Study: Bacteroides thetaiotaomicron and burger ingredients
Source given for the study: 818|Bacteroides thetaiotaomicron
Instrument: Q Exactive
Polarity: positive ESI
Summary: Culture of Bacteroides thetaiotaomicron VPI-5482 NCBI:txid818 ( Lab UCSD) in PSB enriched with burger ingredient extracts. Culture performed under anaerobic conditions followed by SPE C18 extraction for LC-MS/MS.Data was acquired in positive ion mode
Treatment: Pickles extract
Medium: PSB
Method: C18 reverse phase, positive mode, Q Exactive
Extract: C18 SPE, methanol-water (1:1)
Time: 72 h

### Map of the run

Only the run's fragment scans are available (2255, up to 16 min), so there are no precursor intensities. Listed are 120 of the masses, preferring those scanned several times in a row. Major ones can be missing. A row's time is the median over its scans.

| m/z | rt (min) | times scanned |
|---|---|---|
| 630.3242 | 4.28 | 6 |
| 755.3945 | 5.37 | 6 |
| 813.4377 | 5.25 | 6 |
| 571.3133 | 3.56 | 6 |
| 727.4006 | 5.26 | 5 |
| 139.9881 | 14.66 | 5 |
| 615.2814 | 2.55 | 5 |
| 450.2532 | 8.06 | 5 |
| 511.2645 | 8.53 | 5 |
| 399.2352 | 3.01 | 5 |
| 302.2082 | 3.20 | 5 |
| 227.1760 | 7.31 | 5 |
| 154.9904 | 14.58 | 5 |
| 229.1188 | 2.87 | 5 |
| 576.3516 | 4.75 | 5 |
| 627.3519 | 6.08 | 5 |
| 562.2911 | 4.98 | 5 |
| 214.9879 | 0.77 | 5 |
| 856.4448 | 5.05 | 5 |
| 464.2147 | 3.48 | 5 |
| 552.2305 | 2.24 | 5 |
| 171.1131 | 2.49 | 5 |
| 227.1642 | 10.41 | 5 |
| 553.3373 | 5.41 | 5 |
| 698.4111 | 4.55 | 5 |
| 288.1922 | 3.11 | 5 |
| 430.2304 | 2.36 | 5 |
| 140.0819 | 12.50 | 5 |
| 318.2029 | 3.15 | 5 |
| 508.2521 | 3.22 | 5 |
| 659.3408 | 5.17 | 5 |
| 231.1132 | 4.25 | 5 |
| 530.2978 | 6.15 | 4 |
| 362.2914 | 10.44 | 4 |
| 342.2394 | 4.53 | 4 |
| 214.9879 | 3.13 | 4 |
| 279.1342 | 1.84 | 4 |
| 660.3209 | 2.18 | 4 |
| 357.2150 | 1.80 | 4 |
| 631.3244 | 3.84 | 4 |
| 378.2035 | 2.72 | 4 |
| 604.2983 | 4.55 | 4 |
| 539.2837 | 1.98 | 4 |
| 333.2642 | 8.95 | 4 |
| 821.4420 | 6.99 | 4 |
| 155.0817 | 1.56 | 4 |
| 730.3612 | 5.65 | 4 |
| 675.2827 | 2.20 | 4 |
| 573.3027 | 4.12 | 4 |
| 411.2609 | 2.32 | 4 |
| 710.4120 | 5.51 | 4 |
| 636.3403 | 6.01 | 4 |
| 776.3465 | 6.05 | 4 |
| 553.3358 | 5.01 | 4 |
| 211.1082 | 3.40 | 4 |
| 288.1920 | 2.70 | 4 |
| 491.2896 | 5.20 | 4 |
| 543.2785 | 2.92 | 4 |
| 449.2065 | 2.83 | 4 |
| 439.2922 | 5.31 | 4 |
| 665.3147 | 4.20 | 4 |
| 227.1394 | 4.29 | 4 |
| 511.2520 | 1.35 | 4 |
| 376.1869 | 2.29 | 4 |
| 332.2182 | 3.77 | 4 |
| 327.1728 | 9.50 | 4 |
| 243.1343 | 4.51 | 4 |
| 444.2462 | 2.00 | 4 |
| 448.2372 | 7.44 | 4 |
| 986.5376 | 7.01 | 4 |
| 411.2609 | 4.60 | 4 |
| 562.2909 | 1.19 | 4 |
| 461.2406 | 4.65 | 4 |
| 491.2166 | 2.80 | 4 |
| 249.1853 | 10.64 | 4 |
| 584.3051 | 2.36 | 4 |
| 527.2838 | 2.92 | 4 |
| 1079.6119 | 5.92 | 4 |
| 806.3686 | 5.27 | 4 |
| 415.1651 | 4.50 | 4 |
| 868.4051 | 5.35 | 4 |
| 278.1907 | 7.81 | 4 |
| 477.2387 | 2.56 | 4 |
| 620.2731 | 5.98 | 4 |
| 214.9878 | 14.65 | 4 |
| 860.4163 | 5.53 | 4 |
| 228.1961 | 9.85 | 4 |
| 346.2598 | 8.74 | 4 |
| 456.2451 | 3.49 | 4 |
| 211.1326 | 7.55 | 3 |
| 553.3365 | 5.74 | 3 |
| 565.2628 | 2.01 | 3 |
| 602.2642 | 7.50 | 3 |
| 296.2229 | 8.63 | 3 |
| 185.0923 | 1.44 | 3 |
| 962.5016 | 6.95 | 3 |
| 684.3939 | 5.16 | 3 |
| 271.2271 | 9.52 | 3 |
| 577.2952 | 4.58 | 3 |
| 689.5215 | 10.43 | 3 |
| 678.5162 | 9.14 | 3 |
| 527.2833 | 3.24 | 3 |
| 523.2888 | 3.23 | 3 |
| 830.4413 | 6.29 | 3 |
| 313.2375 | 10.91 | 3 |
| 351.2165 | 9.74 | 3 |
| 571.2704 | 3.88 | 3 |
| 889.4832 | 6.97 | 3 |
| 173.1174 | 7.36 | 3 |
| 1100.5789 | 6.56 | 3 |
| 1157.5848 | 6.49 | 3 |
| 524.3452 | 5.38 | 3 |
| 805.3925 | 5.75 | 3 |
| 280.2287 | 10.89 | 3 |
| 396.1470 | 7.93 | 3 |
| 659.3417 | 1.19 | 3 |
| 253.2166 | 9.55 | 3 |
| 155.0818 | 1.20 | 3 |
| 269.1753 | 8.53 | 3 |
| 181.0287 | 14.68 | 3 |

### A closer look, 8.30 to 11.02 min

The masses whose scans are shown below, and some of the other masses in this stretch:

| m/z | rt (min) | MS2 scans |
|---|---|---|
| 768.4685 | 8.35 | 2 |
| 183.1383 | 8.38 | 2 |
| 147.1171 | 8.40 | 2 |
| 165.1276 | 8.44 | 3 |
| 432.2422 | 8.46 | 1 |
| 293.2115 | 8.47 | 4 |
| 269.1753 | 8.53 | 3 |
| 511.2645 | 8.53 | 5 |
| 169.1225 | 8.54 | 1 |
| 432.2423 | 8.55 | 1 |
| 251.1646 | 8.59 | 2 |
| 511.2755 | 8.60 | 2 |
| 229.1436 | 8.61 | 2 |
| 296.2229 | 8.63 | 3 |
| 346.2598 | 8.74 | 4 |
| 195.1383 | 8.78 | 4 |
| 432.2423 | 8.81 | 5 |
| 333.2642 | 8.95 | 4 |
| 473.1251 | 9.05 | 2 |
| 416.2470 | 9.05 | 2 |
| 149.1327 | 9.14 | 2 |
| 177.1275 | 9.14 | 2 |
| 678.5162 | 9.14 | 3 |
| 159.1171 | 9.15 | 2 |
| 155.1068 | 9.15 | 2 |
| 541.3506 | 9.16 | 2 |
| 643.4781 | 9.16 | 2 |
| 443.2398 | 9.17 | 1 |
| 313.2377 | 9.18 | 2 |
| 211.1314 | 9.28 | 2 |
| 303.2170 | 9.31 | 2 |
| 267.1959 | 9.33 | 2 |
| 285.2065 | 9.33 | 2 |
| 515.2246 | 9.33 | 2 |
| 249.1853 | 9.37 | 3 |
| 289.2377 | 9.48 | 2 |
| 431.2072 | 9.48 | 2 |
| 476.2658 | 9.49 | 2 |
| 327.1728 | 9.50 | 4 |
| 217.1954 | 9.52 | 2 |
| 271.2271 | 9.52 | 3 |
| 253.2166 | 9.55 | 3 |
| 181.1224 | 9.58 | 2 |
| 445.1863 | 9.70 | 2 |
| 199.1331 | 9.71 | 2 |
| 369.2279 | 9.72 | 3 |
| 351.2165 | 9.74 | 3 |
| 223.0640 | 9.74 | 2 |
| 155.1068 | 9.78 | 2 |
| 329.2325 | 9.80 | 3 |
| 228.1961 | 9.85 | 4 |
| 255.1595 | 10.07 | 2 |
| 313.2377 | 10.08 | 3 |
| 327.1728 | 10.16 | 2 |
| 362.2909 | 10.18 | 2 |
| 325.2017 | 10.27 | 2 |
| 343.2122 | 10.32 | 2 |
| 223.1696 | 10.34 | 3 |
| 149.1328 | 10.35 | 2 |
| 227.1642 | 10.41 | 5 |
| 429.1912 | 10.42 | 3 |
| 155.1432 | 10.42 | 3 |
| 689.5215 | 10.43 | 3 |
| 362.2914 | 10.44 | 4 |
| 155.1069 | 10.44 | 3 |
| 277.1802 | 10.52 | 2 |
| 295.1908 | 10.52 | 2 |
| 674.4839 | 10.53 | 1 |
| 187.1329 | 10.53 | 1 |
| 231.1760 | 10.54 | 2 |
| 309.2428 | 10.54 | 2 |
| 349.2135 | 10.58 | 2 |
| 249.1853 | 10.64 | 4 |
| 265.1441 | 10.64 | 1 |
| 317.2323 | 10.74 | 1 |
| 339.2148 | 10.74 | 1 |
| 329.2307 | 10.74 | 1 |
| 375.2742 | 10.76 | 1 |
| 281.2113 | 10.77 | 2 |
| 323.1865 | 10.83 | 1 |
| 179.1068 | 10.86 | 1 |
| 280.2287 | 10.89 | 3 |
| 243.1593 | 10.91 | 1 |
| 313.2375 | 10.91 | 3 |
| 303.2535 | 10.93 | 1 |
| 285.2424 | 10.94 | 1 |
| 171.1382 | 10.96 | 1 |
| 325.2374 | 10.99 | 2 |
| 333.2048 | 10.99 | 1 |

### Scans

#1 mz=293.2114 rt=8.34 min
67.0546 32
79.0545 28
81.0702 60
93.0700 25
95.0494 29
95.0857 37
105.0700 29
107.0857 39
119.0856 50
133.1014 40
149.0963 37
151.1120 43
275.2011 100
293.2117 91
Composition C18H29O3+; not identified further. Class: Fatty Acyls.
Peak formulas, by exact mass:
  67.0546 = C5H7+
  79.0545 = C6H7+
  81.0702 = C6H9+
  93.0700 = C7H9+
  95.0494 = C6H7O+ (C12H22O2 lost)
  95.0857 = C7H11+ (C11H18O3 lost)
  105.0700 = C8H9+ (C10H20O3 lost)
  107.0857 = C8H11+ (C10H18O3 lost)
  119.0856 = C9H11+ (C9H18O3 lost)
  133.1014 = C10H13+ (C8H16O3 lost)
  149.0963 = C10H13O+ (C8H16O2 lost)
  151.1120 = C10H15O+ (C8H14O2 lost)
  275.2011 = C18H27O2+ (H2O lost)
  293.2117 = precursor

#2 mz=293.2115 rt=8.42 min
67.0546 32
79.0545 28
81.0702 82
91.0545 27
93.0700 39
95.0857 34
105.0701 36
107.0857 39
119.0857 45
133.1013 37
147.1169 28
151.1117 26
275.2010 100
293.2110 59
Composition C18H29O3+; not identified further. Class: Fatty Acyls.
Peak formulas, by exact mass:
  67.0546 = C5H7+
  79.0545 = C6H7+
  81.0702 = C6H9+
  91.0545 = C7H7+
  93.0700 = C7H9+
  95.0857 = C7H11+ (C11H18O3 lost)
  105.0701 = C8H9+ (C10H20O3 lost)
  107.0857 = C8H11+ (C10H18O3 lost)
  119.0857 = C9H11+ (C9H18O3 lost)
  133.1013 = C10H13+ (C8H16O3 lost)
  147.1169 = C11H15+ (C7H14O3 lost)
  151.1117 = C10H15O+ (C8H14O2 lost)
  275.2010 = C18H27O2+ (H2O lost)
  293.2110 = precursor

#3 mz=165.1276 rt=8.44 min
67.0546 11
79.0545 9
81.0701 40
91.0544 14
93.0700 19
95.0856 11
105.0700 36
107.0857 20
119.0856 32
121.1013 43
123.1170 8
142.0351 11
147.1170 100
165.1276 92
Composition C11H17O+; not identified further. Class: Organooxygen compounds.
Peak formulas, by exact mass:
  67.0546 = C5H7+ (C6H10O lost)
  79.0545 = C6H7+ (C5H10O lost)
  81.0701 = C6H9+ (C5H8O lost)
  91.0544 = C7H7+ (C4H10O lost)
  93.0700 = C7H9+ (C4H8O lost)
  95.0856 = C7H11+ (C4H6O lost)
  105.0700 = C8H9+ (C3H8O lost)
  107.0857 = C8H11+ (C3H6O lost)
  119.0856 = C9H11+ (C2H6O lost)
  121.1013 = C9H13+ (C2H4O lost)
  123.1170 = C9H15+ (C2H2O lost)
  147.1170 = C11H15+ (H2O lost)
  165.1276 = precursor

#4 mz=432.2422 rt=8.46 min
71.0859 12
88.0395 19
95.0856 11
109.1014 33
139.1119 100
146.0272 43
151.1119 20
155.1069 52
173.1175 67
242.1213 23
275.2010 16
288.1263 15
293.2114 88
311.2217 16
Composition C21H38NO6S+; not identified further. This ion alone may not settle the call.
Peak formulas, by exact mass:
  71.0859 = C5H11+
  88.0395 = C3H6NO2+
  95.0856 = C7H11+
  109.1014 = C8H13+
  139.1119 = C9H15O+
  146.0272 = C5H8NO2S+
  151.1119 = C10H15O+
  155.1069 = C9H15O2+
  173.1175 = C9H17O3+
  242.1213 = C12H20NO2S+ (C9H18O4 lost)
  275.2010 = C18H27O2+
  288.1263 = C13H22NO4S+ (C8H16O2 lost)
  293.2114 = C18H29O3+ (C3H9NO3S lost)
  311.2217 = C18H31O4+ (C3H7NO2S lost)

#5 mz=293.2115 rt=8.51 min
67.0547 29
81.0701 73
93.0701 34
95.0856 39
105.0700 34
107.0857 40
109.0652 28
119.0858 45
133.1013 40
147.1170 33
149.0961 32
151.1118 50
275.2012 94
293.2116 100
Composition C18H29O3+; not identified further. Class: Fatty Acyls.
Peak formulas, by exact mass:
  67.0547 = C5H7+
  81.0701 = C6H9+
  93.0701 = C7H9+
  95.0856 = C7H11+ (C11H18O3 lost)
  105.0700 = C8H9+ (C10H20O3 lost)
  107.0857 = C8H11+ (C10H18O3 lost)
  109.0652 = C7H9O+ (C11H20O2 lost)
  119.0858 = C9H11+ (C9H18O3 lost)
  133.1013 = C10H13+ (C8H16O3 lost)
  147.1170 = C11H15+ (C7H14O3 lost)
  149.0961 = C10H13O+ (C8H16O2 lost)
  151.1118 = C10H15O+ (C8H14O2 lost)
  275.2012 = C18H27O2+ (H2O lost)
  293.2116 = precursor

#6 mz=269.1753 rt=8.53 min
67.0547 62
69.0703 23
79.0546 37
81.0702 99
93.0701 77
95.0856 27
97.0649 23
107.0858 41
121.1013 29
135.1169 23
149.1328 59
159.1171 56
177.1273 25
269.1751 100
Composition C15H25O4+; not identified further.
Peak formulas, by exact mass:
  67.0547 = C5H7+
  69.0703 = C5H9+
  79.0546 = C6H7+ (C9H18O4 lost)
  81.0702 = C6H9+ (C9H16O4 lost)
  93.0701 = C7H9+ (C8H16O4 lost)
  95.0856 = C7H11+ (C8H14O4 lost)
  97.0649 = C6H9O+ (C9H16O3 lost)
  107.0858 = C8H11+ (C7H14O4 lost)
  121.1013 = C9H13+ (C6H12O4 lost)
  135.1169 = C10H15+ (C5H10O4 lost)
  149.1328 = C11H17+ (C4H8O4 lost)
  159.1171 = C12H15+
  177.1273 = C12H17O+ (C3H8O3 lost)
  269.1751 = precursor

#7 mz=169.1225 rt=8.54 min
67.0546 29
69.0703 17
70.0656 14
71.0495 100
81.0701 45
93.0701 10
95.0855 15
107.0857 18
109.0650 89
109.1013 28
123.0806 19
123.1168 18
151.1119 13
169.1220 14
The ion is best explained as C10H17O2+.
Peak formulas, by exact mass:
  67.0546 = C5H7+ (C5H10O2 lost)
  69.0703 = C5H9+ (C5H8O2 lost)
  71.0495 = C4H7O+ (C6H10O lost)
  81.0701 = C6H9+ (C4H8O2 lost)
  93.0701 = C7H9+ (C3H8O2 lost)
  95.0855 = C7H11+ (C3H6O2 lost)
  107.0857 = C8H11+ (C2H6O2 lost)
  109.0650 = C7H9O+ (C3H8O lost)
  109.1013 = C8H13+ (C2H4O2 lost)
  123.0806 = C8H11O+ (C2H6O lost)
  123.1168 = C9H15+ (CH2O2 lost)
  151.1119 = C10H15O+ (H2O lost)
  169.1220 = precursor

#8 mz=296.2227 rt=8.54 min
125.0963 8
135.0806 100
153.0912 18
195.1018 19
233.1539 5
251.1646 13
Tentative composition C17H30NO3+.
Peak formulas, by exact mass:
  125.0963 = C8H13O+ (C9H17NO2 lost)
  135.0806 = C9H11O+ (C8H19NO2 lost)
  153.0912 = C9H13O2+ (C8H17NO lost)
  195.1018 = C11H15O3+ (C6H15N lost)
  233.1539 = C15H21O2+
  251.1646 = C15H23O3+ (C2H7N lost)

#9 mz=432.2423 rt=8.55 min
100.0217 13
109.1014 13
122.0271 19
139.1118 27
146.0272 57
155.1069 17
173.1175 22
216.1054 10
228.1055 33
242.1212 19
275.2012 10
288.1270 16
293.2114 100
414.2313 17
Tentative composition C21H38NO6S+. This ion alone may not settle the call.
Peak formulas, by exact mass:
  100.0217 = C4H6NS+
  109.1014 = C8H13+
  122.0271 = C3H8NO2S+
  139.1118 = C9H15O+
  146.0272 = C5H8NO2S+
  155.1069 = C9H15O2+
  173.1175 = C9H17O3+
  216.1054 = C10H18NO2S+
  228.1055 = C11H18NO2S+
  242.1212 = C12H20NO2S+ (C9H18O4 lost)
  275.2012 = C18H27O2+
  288.1270 = C13H22NO4S+ (C8H16O2 lost)
  293.2114 = C18H29O3+ (C3H9NO3S lost)
  414.2313 = C21H36NO5S+ (H2O lost)

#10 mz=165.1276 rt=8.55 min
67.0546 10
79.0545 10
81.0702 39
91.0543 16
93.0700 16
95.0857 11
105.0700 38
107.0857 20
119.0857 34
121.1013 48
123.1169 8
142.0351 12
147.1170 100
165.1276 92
Composition C11H17O+; not identified further. Class: Organooxygen compounds. May be an in-source fragment.
Peak formulas, by exact mass:
  67.0546 = C5H7+ (C6H10O lost)
  79.0545 = C6H7+ (C5H10O lost)
  81.0702 = C6H9+ (C5H8O lost)
  91.0543 = C7H7+ (C4H10O lost)
  93.0700 = C7H9+ (C4H8O lost)
  95.0857 = C7H11+ (C4H6O lost)
  105.0700 = C8H9+ (C3H8O lost)
  107.0857 = C8H11+ (C3H6O lost)
  119.0857 = C9H11+ (C2H6O lost)
  121.1013 = C9H13+ (C2H4O lost)
  123.1169 = C9H15+ (C2H2O lost)
  147.1170 = C11H15+ (H2O lost)
  165.1276 = precursor

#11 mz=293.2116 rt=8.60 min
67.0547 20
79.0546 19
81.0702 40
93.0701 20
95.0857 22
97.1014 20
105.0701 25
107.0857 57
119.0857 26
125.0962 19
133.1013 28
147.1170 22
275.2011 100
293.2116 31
Composition C18H29O3+; not identified further. Class: Fatty Acyls.
Peak formulas, by exact mass:
  67.0547 = C5H7+
  79.0546 = C6H7+
  81.0702 = C6H9+
  93.0701 = C7H9+
  95.0857 = C7H11+ (C11H18O3 lost)
  97.1014 = C7H13+ (C11H16O3 lost)
  105.0701 = C8H9+ (C10H20O3 lost)
  107.0857 = C8H11+ (C10H18O3 lost)
  119.0857 = C9H11+ (C9H18O3 lost)
  125.0962 = C8H13O+ (C10H16O2 lost)
  133.1013 = C10H13+ (C8H16O3 lost)
  147.1170 = C11H15+ (C7H14O3 lost)
  275.2011 = C18H27O2+ (H2O lost)
  293.2116 = precursor

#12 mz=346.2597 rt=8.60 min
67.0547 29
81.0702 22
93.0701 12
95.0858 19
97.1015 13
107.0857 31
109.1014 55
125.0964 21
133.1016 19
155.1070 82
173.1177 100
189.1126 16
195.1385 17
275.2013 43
C18H36NO5+; most likely C18H32O5 as [M+NH4]+. No structure assigned. Class: Fatty Acyls.
Peak formulas, by exact mass:
  67.0547 = C5H7+
  81.0702 = C6H9+
  93.0701 = C7H9+
  95.0858 = C7H11+
  97.1015 = C7H13+
  107.0857 = C8H11+
  109.1014 = C8H13+
  125.0964 = C8H13O+
  133.1016 = C10H13+
  155.1070 = C9H15O2+ (C9H21NO3 lost)
  173.1177 = C9H17O3+ (C9H19NO2 lost)
  189.1126 = C9H17O4+ (C9H19NO lost)
  275.2013 = C18H27O2+

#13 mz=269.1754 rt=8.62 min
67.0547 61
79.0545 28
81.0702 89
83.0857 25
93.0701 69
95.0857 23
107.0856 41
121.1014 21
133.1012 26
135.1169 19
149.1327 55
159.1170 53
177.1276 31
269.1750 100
Composition C15H25O4+; not identified further.
Peak formulas, by exact mass:
  67.0547 = C5H7+
  79.0545 = C6H7+ (C9H18O4 lost)
  81.0702 = C6H9+ (C9H16O4 lost)
  83.0857 = C6H11+ (C9H14O4 lost)
  93.0701 = C7H9+ (C8H16O4 lost)
  95.0857 = C7H11+ (C8H14O4 lost)
  107.0856 = C8H11+ (C7H14O4 lost)
  121.1014 = C9H13+ (C6H12O4 lost)
  133.1012 = C10H13+ (C5H12O4 lost)
  135.1169 = C10H15+ (C5H10O4 lost)
  149.1327 = C11H17+ (C4H8O4 lost)
  159.1170 = C12H15+
  177.1276 = C12H17O+ (C3H8O3 lost)
  269.1750 = precursor

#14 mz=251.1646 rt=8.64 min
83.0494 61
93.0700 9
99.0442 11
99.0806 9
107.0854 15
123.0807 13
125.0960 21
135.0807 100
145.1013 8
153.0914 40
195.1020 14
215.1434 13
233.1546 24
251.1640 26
C15H23O3+; most likely C15H22O3 as [M+H]+. No structure assigned.
Possible structures for C15H22O3 [M+H]+ (probability):
  19% CC(C)=CC(=O)CC(C)C1CC2OOC1C=C2C
  81% something else
Peak formulas, by exact mass:
  83.0494 = C5H7O+ (C10H16O2 lost)
  93.0700 = C7H9+ (C8H14O3 lost)
  99.0442 = C5H7O2+ (C10H16O lost)
  99.0806 = C6H11O+ (C9H12O2 lost)
  107.0854 = C8H11+ (C7H12O3 lost)
  123.0807 = C8H11O+ (C7H12O2 lost)
  125.0960 = C8H13O+ (C7H10O2 lost)
  135.0807 = C9H11O+ (C6H12O2 lost)
  145.1013 = C11H13+ (C4H10O3 lost)
  153.0914 = C9H13O2+ (C6H10O lost)
  195.1020 = C11H15O3+ (C4H8 lost)
  215.1434 = C15H19O+ (2 H2O lost)
  233.1546 = C15H21O2+ (H2O lost)
  251.1640 = precursor

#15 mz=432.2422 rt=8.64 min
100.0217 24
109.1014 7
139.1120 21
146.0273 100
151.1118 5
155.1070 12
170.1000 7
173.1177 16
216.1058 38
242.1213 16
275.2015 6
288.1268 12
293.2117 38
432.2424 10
Tentative composition C21H38NO6S+. This ion alone may not settle the call.
Peak formulas, by exact mass:
  100.0217 = C4H6NS+
  109.1014 = C8H13+
  139.1120 = C9H15O+
  146.0273 = C5H8NO2S+
  151.1118 = C10H15O+
  155.1070 = C9H15O2+
  170.1000 = C9H16NS+
  173.1177 = C9H17O3+
  216.1058 = C10H18NO2S+
  242.1213 = C12H20NO2S+ (C9H18O4 lost)
  275.2015 = C18H27O2+
  288.1268 = C13H22NO4S+ (C8H16O2 lost)
  293.2117 = C18H29O3+ (C3H9NO3S lost)
  432.2424 = precursor

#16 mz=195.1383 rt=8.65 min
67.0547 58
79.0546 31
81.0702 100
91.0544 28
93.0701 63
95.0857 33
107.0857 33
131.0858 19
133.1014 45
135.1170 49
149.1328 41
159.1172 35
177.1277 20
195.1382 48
Composition C12H19O2+; not identified further.
Peak formulas, by exact mass:
  67.0547 = C5H7+ (C7H12O2 lost)
  79.0546 = C6H7+ (C6H12O2 lost)
  81.0702 = C6H9+ (C6H10O2 lost)
  91.0544 = C7H7+ (C5H12O2 lost)
  93.0701 = C7H9+ (C5H10O2 lost)
  95.0857 = C7H11+ (C5H8O2 lost)
  107.0857 = C8H11+ (C4H8O2 lost)
  131.0858 = C10H11+
  133.1014 = C10H13+ (C2H6O2 lost)
  135.1170 = C10H15+ (C2H4O2 lost)
  149.1328 = C11H17+ (CH2O2 lost)
  159.1172 = C12H15+ (2 H2O lost)
  177.1277 = C12H17O+ (H2O lost)
  195.1382 = precursor

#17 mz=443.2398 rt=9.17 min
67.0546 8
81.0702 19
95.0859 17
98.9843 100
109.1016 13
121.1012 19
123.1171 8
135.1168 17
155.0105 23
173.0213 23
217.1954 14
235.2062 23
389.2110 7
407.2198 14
C19H40O9P+; most likely C19H39O9P as [M+H]+. No structure assigned. Class: Glycerophospholipids.
Peak formulas, by exact mass:
  67.0546 = C5H7+
  81.0702 = C6H9+
  95.0859 = C7H11+
  98.9843 = H4O4P+
  109.1016 = C8H13+
  121.1012 = C9H13+
  123.1171 = C9H15+
  135.1168 = C10H15+
  155.0105 = C3H8O5P+
  173.0213 = C3H10O6P+
  217.1954 = C16H25+
  235.2062 = C16H27O+
  407.2198 = C19H36O7P+ (2 H2O lost)

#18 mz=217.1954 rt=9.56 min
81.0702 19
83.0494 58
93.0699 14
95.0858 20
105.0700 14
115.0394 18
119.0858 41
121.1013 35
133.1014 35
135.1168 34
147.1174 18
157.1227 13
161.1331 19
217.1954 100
Composition C16H25+; not identified further.
Peak formulas, by exact mass:
  81.0702 = C6H9+ (C10H16 lost)
  93.0699 = C7H9+ (C9H16 lost)
  95.0858 = C7H11+ (C9H14 lost)
  105.0700 = C8H9+ (C8H16 lost)
  119.0858 = C9H11+ (C7H14 lost)
  121.1013 = C9H13+ (C7H12 lost)
  133.1014 = C10H13+ (C6H12 lost)
  135.1168 = C10H15+ (C6H10 lost)
  147.1174 = C11H15+ (C5H10 lost)
  161.1331 = C12H17+ (C4H8 lost)
  217.1954 = precursor

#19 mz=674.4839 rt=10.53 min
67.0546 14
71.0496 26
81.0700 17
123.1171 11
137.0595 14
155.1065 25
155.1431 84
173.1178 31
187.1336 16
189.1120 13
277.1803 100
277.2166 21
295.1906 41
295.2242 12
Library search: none. Ranked ion formulas (unconfirmed): C36H68NO10+ 0.66. The first would be C36H64O10 as [M+NH4]+. If C36H68NO10+: fragment formulas: 295.1906 C17H27O4+, 277.2166 C18H29O2+, 277.1803 C17H25O3+, 189.1120 C9H17O4+, 187.1336 C10H19O3+, 173.1178 C9H17O3+, 155.1431 C10H19O+, 155.1065 C9H15O2+, 137.0595 C8H9O2+, 123.1171 C9H15+, 81.0700 C6H9+, 71.0496 C4H7O+, 67.0546 C5H7+.

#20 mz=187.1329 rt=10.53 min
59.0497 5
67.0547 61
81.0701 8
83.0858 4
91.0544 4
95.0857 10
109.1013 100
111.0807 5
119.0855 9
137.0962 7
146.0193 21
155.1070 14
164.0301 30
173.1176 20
C10H19O3+; most likely C10H18O3 as [M+H]+. No structure assigned.
Possible structures for C10H18O3 [M+H]+ (probability):
  33% Methyl 9-oxononanoate, COC(=O)CCCCCCCC=O
  67% something else
Peak formulas, by exact mass:
  59.0497 = C3H7O+ (C7H12O2 lost)
  67.0547 = C5H7+ (C5H12O3 lost)
  81.0701 = C6H9+ (C4H10O3 lost)
  91.0544 = C7H7+
  95.0857 = C7H11+ (C3H8O3 lost)
  109.1013 = C8H13+ (C2H6O3 lost)
  111.0807 = C7H11O+ (C3H8O2 lost)
  119.0855 = C9H11+
  137.0962 = C9H13O+
  155.1070 = C9H15O2+ (CH4O lost)
  173.1176 = C9H17O3+ (CH2 lost)

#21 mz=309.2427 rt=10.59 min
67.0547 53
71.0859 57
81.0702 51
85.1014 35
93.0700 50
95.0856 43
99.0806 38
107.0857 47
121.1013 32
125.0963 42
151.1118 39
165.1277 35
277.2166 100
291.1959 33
Composition C19H33O3+; not identified further. Class: Fatty Acyls.
Peak formulas, by exact mass:
  67.0547 = C5H7+
  71.0859 = C5H11+
  81.0702 = C6H9+
  85.1014 = C6H13+
  93.0700 = C7H9+
  95.0856 = C7H11+
  99.0806 = C6H11O+
  107.0857 = C8H11+
  121.1013 = C9H13+ (C10H20O3 lost)
  125.0963 = C8H13O+ (C11H20O2 lost)
  151.1118 = C10H15O+ (C9H18O2 lost)
  165.1277 = C11H17O+ (C8H16O2 lost)
  277.2166 = C18H29O2+ (CH4O lost)

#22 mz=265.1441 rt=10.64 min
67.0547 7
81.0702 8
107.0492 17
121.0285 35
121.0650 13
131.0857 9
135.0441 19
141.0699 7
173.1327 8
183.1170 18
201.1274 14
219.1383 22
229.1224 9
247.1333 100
Composition C15H21O4+; not identified further.
Peak formulas, by exact mass:
  67.0547 = C5H7+ (C10H14O4 lost)
  81.0702 = C6H9+ (C9H12O4 lost)
  107.0492 = C7H7O+ (C8H14O3 lost)
  121.0285 = C7H5O2+ (C8H16O2 lost)
  121.0650 = C8H9O+ (C7H12O3 lost)
  131.0857 = C10H11+ (C5H10O4 lost)
  135.0441 = C8H7O2+ (C7H14O2 lost)
  141.0699 = C11H9+
  173.1327 = C13H17+ (C2H4O4 lost)
  183.1170 = C14H15+
  201.1274 = C14H17O+ (CH2O2 + H2O lost)
  219.1383 = C14H19O2+ (CH2O2 lost)
  229.1224 = C15H17O2+ (2 H2O lost)
  247.1333 = C15H19O3+ (H2O lost)

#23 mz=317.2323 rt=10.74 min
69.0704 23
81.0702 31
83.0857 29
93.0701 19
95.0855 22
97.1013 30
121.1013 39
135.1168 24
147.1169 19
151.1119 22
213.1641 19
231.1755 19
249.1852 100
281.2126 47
C17H33O5+; most likely C17H32O5 as [M+H]+. No structure assigned.
Peak formulas, by exact mass:
  69.0704 = C5H9+
  81.0702 = C6H9+
  83.0857 = C6H11+
  93.0701 = C7H9+
  95.0855 = C7H11+
  97.1013 = C7H13+
  121.1013 = C9H13+
  135.1168 = C10H15+
  147.1169 = C11H15+
  151.1119 = C10H15O+
  213.1641 = C16H21+
  231.1755 = C16H23O+
  249.1852 = C16H25O2+
  281.2126 = C17H29O3+ (2 H2O lost)

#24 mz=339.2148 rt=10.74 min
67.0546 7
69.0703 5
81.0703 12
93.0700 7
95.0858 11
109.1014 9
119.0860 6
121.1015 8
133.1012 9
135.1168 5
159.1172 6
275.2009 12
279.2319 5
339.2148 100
Appears at about the same time as scan 23, and together they fit one molecule, C17H32O5, as [M+H]+ there and [M+Na]+ here. That would make the ion C17H32NaO5+.
Peak formulas, by exact mass:
  67.0546 = C5H7+
  69.0703 = C5H9+
  81.0703 = C6H9+
  93.0700 = C7H9+
  95.0858 = C7H11+
  109.1014 = C8H13+
  119.0860 = C9H11+
  121.1015 = C9H13+
  133.1012 = C10H13+
  135.1168 = C10H15+
  159.1172 = C12H15+
  339.2148 = precursor

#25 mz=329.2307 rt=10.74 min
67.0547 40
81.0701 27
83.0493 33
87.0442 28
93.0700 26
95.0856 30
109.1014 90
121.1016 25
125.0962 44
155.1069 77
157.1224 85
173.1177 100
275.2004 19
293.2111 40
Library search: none. Formula: undetermined. Fragments with one fitting formula: 157.1224 C9H17O2+, 155.1069 C9H15O2+, 125.0962 C8H13O+, 121.1016 C9H13+, 109.1014 C8H13+, 95.0856 C7H11+, 93.0700 C7H9+, 87.0442 C4H7O2+, 83.0493 C5H7O+, 81.0701 C6H9+, 67.0547 C5H7+.

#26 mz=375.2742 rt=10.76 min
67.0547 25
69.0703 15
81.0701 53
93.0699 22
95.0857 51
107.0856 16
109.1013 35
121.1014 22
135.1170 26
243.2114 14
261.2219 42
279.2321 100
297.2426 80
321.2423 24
C20H39O6+; most likely C20H38O6 as [M+H]+. No structure assigned. Class: Fatty Acyls.
Peak formulas, by exact mass:
  67.0547 = C5H7+
  69.0703 = C5H9+
  81.0701 = C6H9+
  93.0699 = C7H9+
  95.0857 = C7H11+
  107.0856 = C8H11+
  109.1013 = C8H13+
  121.1014 = C9H13+
  135.1170 = C10H15+
  243.2114 = C18H27+
  261.2219 = C18H29O+
  279.2321 = C18H31O2+
  297.2426 = C18H33O3+ (C2H6O3 lost)
  321.2423 = C20H33O3+ (3 H2O lost)

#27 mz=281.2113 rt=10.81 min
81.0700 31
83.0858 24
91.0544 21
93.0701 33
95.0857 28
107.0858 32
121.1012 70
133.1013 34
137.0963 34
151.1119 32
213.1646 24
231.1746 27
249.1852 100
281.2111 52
Comes out with scan 23, and the two masses fit one molecule, C17H32O5, as [M+H]+ there and [M+H-2H2O]+ here. So this ion is probably C17H29O3+.
Peak formulas, by exact mass:
  81.0700 = C6H9+
  83.0858 = C6H11+ (C11H18O3 lost)
  91.0544 = C7H7+ (C10H22O3 lost)
  93.0701 = C7H9+ (C10H20O3 lost)
  95.0857 = C7H11+ (C10H18O3 lost)
  107.0858 = C8H11+ (C9H18O3 lost)
  121.1012 = C9H13+ (C8H16O3 lost)
  133.1013 = C10H13+ (C7H16O3 lost)
  137.0963 = C9H13O+ (C8H16O2 lost)
  151.1119 = C10H15O+ (C7H14O2 lost)
  213.1646 = C16H21+
  231.1746 = C16H23O+
  249.1852 = C16H25O2+ (CH4O lost)
  281.2111 = precursor

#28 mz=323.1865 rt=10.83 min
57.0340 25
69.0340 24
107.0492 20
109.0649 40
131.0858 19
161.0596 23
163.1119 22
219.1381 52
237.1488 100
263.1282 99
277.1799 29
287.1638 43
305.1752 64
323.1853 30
Composition C18H27O5+; not identified further.
Peak formulas, by exact mass:
  57.0340 = C3H5O+
  69.0340 = C4H5O+
  107.0492 = C7H7O+
  109.0649 = C7H9O+
  131.0858 = C10H11+ (C8H16O5 lost)
  161.0596 = C10H9O2+ (C8H18O3 lost)
  163.1119 = C11H15O+ (C7H12O4 lost)
  219.1381 = C14H19O2+ (C4H8O3 lost)
  237.1488 = C14H21O3+ (C4H6O2 lost)
  263.1282 = C15H19O4+ (C3H8O lost)
  277.1799 = C17H25O3+ (CH2O2 lost)
  287.1638 = C18H23O3+ (2 H2O lost)
  305.1752 = C18H25O4+ (H2O lost)
  323.1853 = precursor

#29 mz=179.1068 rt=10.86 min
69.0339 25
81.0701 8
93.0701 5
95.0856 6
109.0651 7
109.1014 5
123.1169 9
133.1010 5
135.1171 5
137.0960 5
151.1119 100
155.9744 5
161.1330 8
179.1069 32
Composition C11H15O2+; not identified further.
Peak formulas, by exact mass:
  69.0339 = C4H5O+ (C7H10O lost)
  81.0701 = C6H9+ (C5H6O2 lost)
  93.0701 = C7H9+ (C4H6O2 lost)
  95.0856 = C7H11+ (C4H4O2 lost)
  109.0651 = C7H9O+ (C4H6O lost)
  109.1014 = C8H13+ (C3H2O2 lost)
  123.1169 = C9H15+ (C2O2 lost)
  133.1010 = C10H13+ (CH2O2 lost)
  135.1171 = C10H15+ (CO2 lost)
  137.0960 = C9H13O+ (C2H2O lost)
  151.1119 = C10H15O+ (CO lost)
  179.1069 = precursor

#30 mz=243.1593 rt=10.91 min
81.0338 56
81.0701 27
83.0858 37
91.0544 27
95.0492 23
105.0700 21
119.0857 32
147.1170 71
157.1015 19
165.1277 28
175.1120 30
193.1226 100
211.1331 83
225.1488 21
C13H23O4+; most likely C13H22O4 as [M+H]+. No structure assigned.
Peak formulas, by exact mass:
  81.0338 = C5H5O+ (C8H18O3 lost)
  81.0701 = C6H9+ (C7H14O4 lost)
  83.0858 = C6H11+ (C7H12O4 lost)
  91.0544 = C7H7+
  95.0492 = C6H7O+ (C7H16O3 lost)
  105.0700 = C8H9+
  119.0857 = C9H11+
  147.1170 = C11H15+
  157.1015 = C12H13+
  165.1277 = C11H17O+ (C2H6O3 lost)
  175.1120 = C12H15O+
  193.1226 = C12H17O2+
  211.1331 = C12H19O3+ (CH4O lost)
  225.1488 = C13H21O3+ (H2O lost)

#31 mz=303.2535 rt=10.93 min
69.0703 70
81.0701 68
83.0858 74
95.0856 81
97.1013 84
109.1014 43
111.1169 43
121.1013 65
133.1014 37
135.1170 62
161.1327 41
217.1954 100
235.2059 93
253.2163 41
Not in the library, but it fragments like Nephrosteranic acid (CCCCCCCCCCCC1OC(=O)C(C)C1C(=O)O) offset by +4.0313 = +H4. So [M+H]+ of C17H34O4. The formula is firmer than the structure.
Peak formulas, by exact mass:
  69.0703 = C5H9+
  81.0701 = C6H9+
  83.0858 = C6H11+
  95.0856 = C7H11+
  97.1013 = C7H13+
  109.1014 = C8H13+
  111.1169 = C8H15+ (C9H20O4 lost)
  121.1013 = C9H13+
  133.1014 = C10H13+
  135.1170 = C10H15+
  161.1327 = C12H17+
  217.1954 = C16H25+
  235.2059 = C16H27O+

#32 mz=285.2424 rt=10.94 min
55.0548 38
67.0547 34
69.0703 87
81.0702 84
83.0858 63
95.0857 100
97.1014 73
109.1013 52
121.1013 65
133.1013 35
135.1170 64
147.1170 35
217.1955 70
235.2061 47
Appears at about the same time as scan 31, and together they fit one molecule, C17H34O4, as [M+H]+ there and [M+H-H2O]+ here. That would make the ion C17H33O3+.
Peak formulas, by exact mass:
  55.0548 = C4H7+
  67.0547 = C5H7+
  69.0703 = C5H9+
  81.0702 = C6H9+
  83.0858 = C6H11+
  95.0857 = C7H11+ (C10H22O3 lost)
  97.1014 = C7H13+ (C10H20O3 lost)
  109.1013 = C8H13+ (C9H20O3 lost)
  121.1013 = C9H13+
  133.1013 = C10H13+
  135.1170 = C10H15+
  147.1170 = C11H15+
  217.1955 = C16H25+
  235.2061 = C16H27O+

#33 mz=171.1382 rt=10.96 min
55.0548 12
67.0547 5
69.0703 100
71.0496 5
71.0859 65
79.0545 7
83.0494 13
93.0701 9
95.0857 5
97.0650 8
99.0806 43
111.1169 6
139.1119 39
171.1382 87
Composition C10H19O2+; not identified further.
Peak formulas, by exact mass:
  55.0548 = C4H7+ (C6H12O2 lost)
  67.0547 = C5H7+ (C5H12O2 lost)
  69.0703 = C5H9+ (C5H10O2 lost)
  71.0496 = C4H7O+ (C6H12O lost)
  71.0859 = C5H11+ (C5H8O2 lost)
  79.0545 = C6H7+
  83.0494 = C5H7O+ (C5H12O lost)
  93.0701 = C7H9+
  95.0857 = C7H11+ (C3H8O2 lost)
  97.0650 = C6H9O+ (C4H10O lost)
  99.0806 = C6H11O+ (C4H8O lost)
  111.1169 = C8H15+ (C2H4O2 lost)
  139.1119 = C9H15O+ (CH4O lost)
  171.1382 = precursor

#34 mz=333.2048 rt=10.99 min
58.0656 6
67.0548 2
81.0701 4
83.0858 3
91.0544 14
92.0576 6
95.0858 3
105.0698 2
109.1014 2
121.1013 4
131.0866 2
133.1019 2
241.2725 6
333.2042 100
Composition C18H30NaO4+; not identified further. This ion alone may not settle the call.
Peak formulas, by exact mass:
  67.0548 = C5H7+
  81.0701 = C6H9+
  83.0858 = C6H11+
  91.0544 = C7H7+
  95.0858 = C7H11+
  105.0698 = C8H9+
  109.1014 = C8H13+
  121.1013 = C9H13+
  131.0866 = C10H11+
  133.1019 = C10H13+
  333.2042 = precursor

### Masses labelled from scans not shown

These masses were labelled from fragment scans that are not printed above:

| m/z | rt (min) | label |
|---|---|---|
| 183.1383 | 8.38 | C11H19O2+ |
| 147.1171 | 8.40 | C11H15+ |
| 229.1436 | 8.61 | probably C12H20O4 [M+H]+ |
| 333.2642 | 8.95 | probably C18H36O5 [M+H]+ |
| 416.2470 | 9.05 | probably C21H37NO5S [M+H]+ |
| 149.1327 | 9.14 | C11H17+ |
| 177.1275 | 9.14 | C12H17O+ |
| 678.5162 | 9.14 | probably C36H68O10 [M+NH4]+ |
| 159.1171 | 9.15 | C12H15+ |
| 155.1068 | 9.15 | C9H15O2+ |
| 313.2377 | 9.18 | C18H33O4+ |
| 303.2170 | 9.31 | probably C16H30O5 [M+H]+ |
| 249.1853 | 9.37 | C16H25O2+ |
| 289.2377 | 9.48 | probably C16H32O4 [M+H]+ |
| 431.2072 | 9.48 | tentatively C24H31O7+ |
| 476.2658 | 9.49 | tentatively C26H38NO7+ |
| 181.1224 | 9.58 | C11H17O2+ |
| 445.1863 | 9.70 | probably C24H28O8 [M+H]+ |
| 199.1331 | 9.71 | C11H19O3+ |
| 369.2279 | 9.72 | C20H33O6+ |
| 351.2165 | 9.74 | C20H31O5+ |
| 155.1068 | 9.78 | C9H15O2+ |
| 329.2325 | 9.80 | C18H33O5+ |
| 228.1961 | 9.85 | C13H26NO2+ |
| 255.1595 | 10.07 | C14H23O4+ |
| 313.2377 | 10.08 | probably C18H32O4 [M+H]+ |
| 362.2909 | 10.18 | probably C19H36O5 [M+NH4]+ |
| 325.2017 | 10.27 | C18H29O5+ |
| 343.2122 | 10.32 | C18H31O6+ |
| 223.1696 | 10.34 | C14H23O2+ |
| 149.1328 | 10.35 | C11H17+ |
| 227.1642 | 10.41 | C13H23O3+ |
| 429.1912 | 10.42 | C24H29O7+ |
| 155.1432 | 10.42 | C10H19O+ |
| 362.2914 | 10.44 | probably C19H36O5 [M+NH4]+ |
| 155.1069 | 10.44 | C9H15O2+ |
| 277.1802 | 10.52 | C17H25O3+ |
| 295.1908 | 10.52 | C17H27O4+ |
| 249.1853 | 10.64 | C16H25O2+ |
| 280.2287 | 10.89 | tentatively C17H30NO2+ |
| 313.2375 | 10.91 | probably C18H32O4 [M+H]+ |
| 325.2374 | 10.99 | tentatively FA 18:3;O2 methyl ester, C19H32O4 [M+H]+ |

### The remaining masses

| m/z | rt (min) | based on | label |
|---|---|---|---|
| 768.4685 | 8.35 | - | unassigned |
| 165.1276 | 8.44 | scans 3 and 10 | C11H17O+ |
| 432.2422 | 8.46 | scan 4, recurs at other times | probably C21H38NO6S+ (perhaps background, or a peak's tail) |
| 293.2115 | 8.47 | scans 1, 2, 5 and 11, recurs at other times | C18H29O3+ (perhaps background, or a peak's tail) |
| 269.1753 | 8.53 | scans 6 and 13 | C15H25O4+ |
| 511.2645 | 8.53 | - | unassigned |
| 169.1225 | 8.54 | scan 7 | C10H17O2+ |
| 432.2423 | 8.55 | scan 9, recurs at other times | tentatively C21H38NO6S+ (perhaps background, or a peak's tail) |
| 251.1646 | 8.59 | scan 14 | probably C15H22O3 [M+H]+ |
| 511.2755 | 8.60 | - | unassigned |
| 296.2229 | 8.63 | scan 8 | tentatively C17H30NO3+ |
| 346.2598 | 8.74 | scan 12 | probably C18H32O5 [M+NH4]+ |
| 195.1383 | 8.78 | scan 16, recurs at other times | C12H19O2+ (perhaps background, or a peak's tail) |
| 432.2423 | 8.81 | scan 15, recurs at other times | tentatively C21H38NO6S+ (perhaps background, or a peak's tail) |
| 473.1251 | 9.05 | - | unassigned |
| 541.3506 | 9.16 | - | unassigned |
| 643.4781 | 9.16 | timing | probably [M+H-H2O]+ of the molecule that gives 678.5162 (C36H68O10) |
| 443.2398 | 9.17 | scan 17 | probably C19H39O9P [M+H]+ |
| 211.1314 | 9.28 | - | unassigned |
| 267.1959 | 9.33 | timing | probably [M+H-2H2O]+ of the molecule that gives 303.2170 (C16H30O5) |
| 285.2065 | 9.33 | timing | probably [M+H-H2O]+ of the molecule that gives 303.2170 (C16H30O5) |
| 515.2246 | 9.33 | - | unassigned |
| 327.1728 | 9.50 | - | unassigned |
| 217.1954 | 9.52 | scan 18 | C16H25+ |
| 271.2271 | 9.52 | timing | probably [M+H-H2O]+ of the molecule that gives 289.2377 (C16H32O4) |
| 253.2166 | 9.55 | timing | probably [M+H-2H2O]+ of the molecule that gives 289.2377 (C16H32O4) |
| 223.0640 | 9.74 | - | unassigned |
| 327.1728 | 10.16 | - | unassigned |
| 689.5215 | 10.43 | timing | probably [2M+H]+ of the molecule that gives 362.2914 (C19H36O5) |
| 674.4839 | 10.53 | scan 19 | unassigned |
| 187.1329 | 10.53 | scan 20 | probably C10H18O3 [M+H]+ |
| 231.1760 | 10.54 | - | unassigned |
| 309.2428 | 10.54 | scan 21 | C19H33O3+ |
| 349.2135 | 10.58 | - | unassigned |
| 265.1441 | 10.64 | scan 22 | C15H21O4+ |
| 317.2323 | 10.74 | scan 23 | probably C17H32O5 [M+H]+ |
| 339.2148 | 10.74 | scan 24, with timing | probably [M+Na]+ of the molecule that gives 317.2323 (C17H32O5) |
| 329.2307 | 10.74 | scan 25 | unassigned |
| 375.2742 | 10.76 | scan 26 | probably C20H38O6 [M+H]+ |
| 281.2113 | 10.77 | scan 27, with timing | probably [M+H-2H2O]+ of the molecule that gives 317.2323 (C17H32O5) |
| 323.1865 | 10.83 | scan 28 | C18H27O5+ |
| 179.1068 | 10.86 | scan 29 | C11H15O2+ |
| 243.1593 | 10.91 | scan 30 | probably C13H22O4 [M+H]+ |
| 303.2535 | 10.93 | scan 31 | probably C17H34O4 [M+H]+ |
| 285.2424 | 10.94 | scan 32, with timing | probably [M+H-H2O]+ of the molecule that gives 303.2535 (C17H34O4) |
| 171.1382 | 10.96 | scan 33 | C10H19O2+ |
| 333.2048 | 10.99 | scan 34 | probably C18H30NaO4+ |

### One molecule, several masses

- At 9.14 min, 2 masses probably come from one molecule, C36H68O10: 678.5162 [M+NH4]+ and 643.4781 [M+H-H2O]+.
- At 9.31 min, 3 masses probably come from one molecule, C16H30O5: 303.2170 [M+H]+, 285.2065 [M+H-H2O]+ and 267.1959 [M+H-2H2O]+.
- At 9.48 min, 3 masses probably come from one molecule, C16H32O4: 289.2377 [M+H]+, 271.2271 [M+H-H2O]+ and 253.2166 [M+H-2H2O]+.
- At 10.44 min, 2 masses probably come from one molecule, C19H36O5: 362.2914 [M+NH4]+ and 689.5215 [2M+H]+.
- At 10.74 min, 3 masses probably come from one molecule, C17H32O5: 317.2323 [M+H]+, 339.2148 [M+Na]+ and 281.2113 [M+H-2H2O]+.
- At 10.93 min, 2 masses probably come from one molecule, C17H34O4: 303.2535 [M+H]+ and 285.2424 [M+H-H2O]+.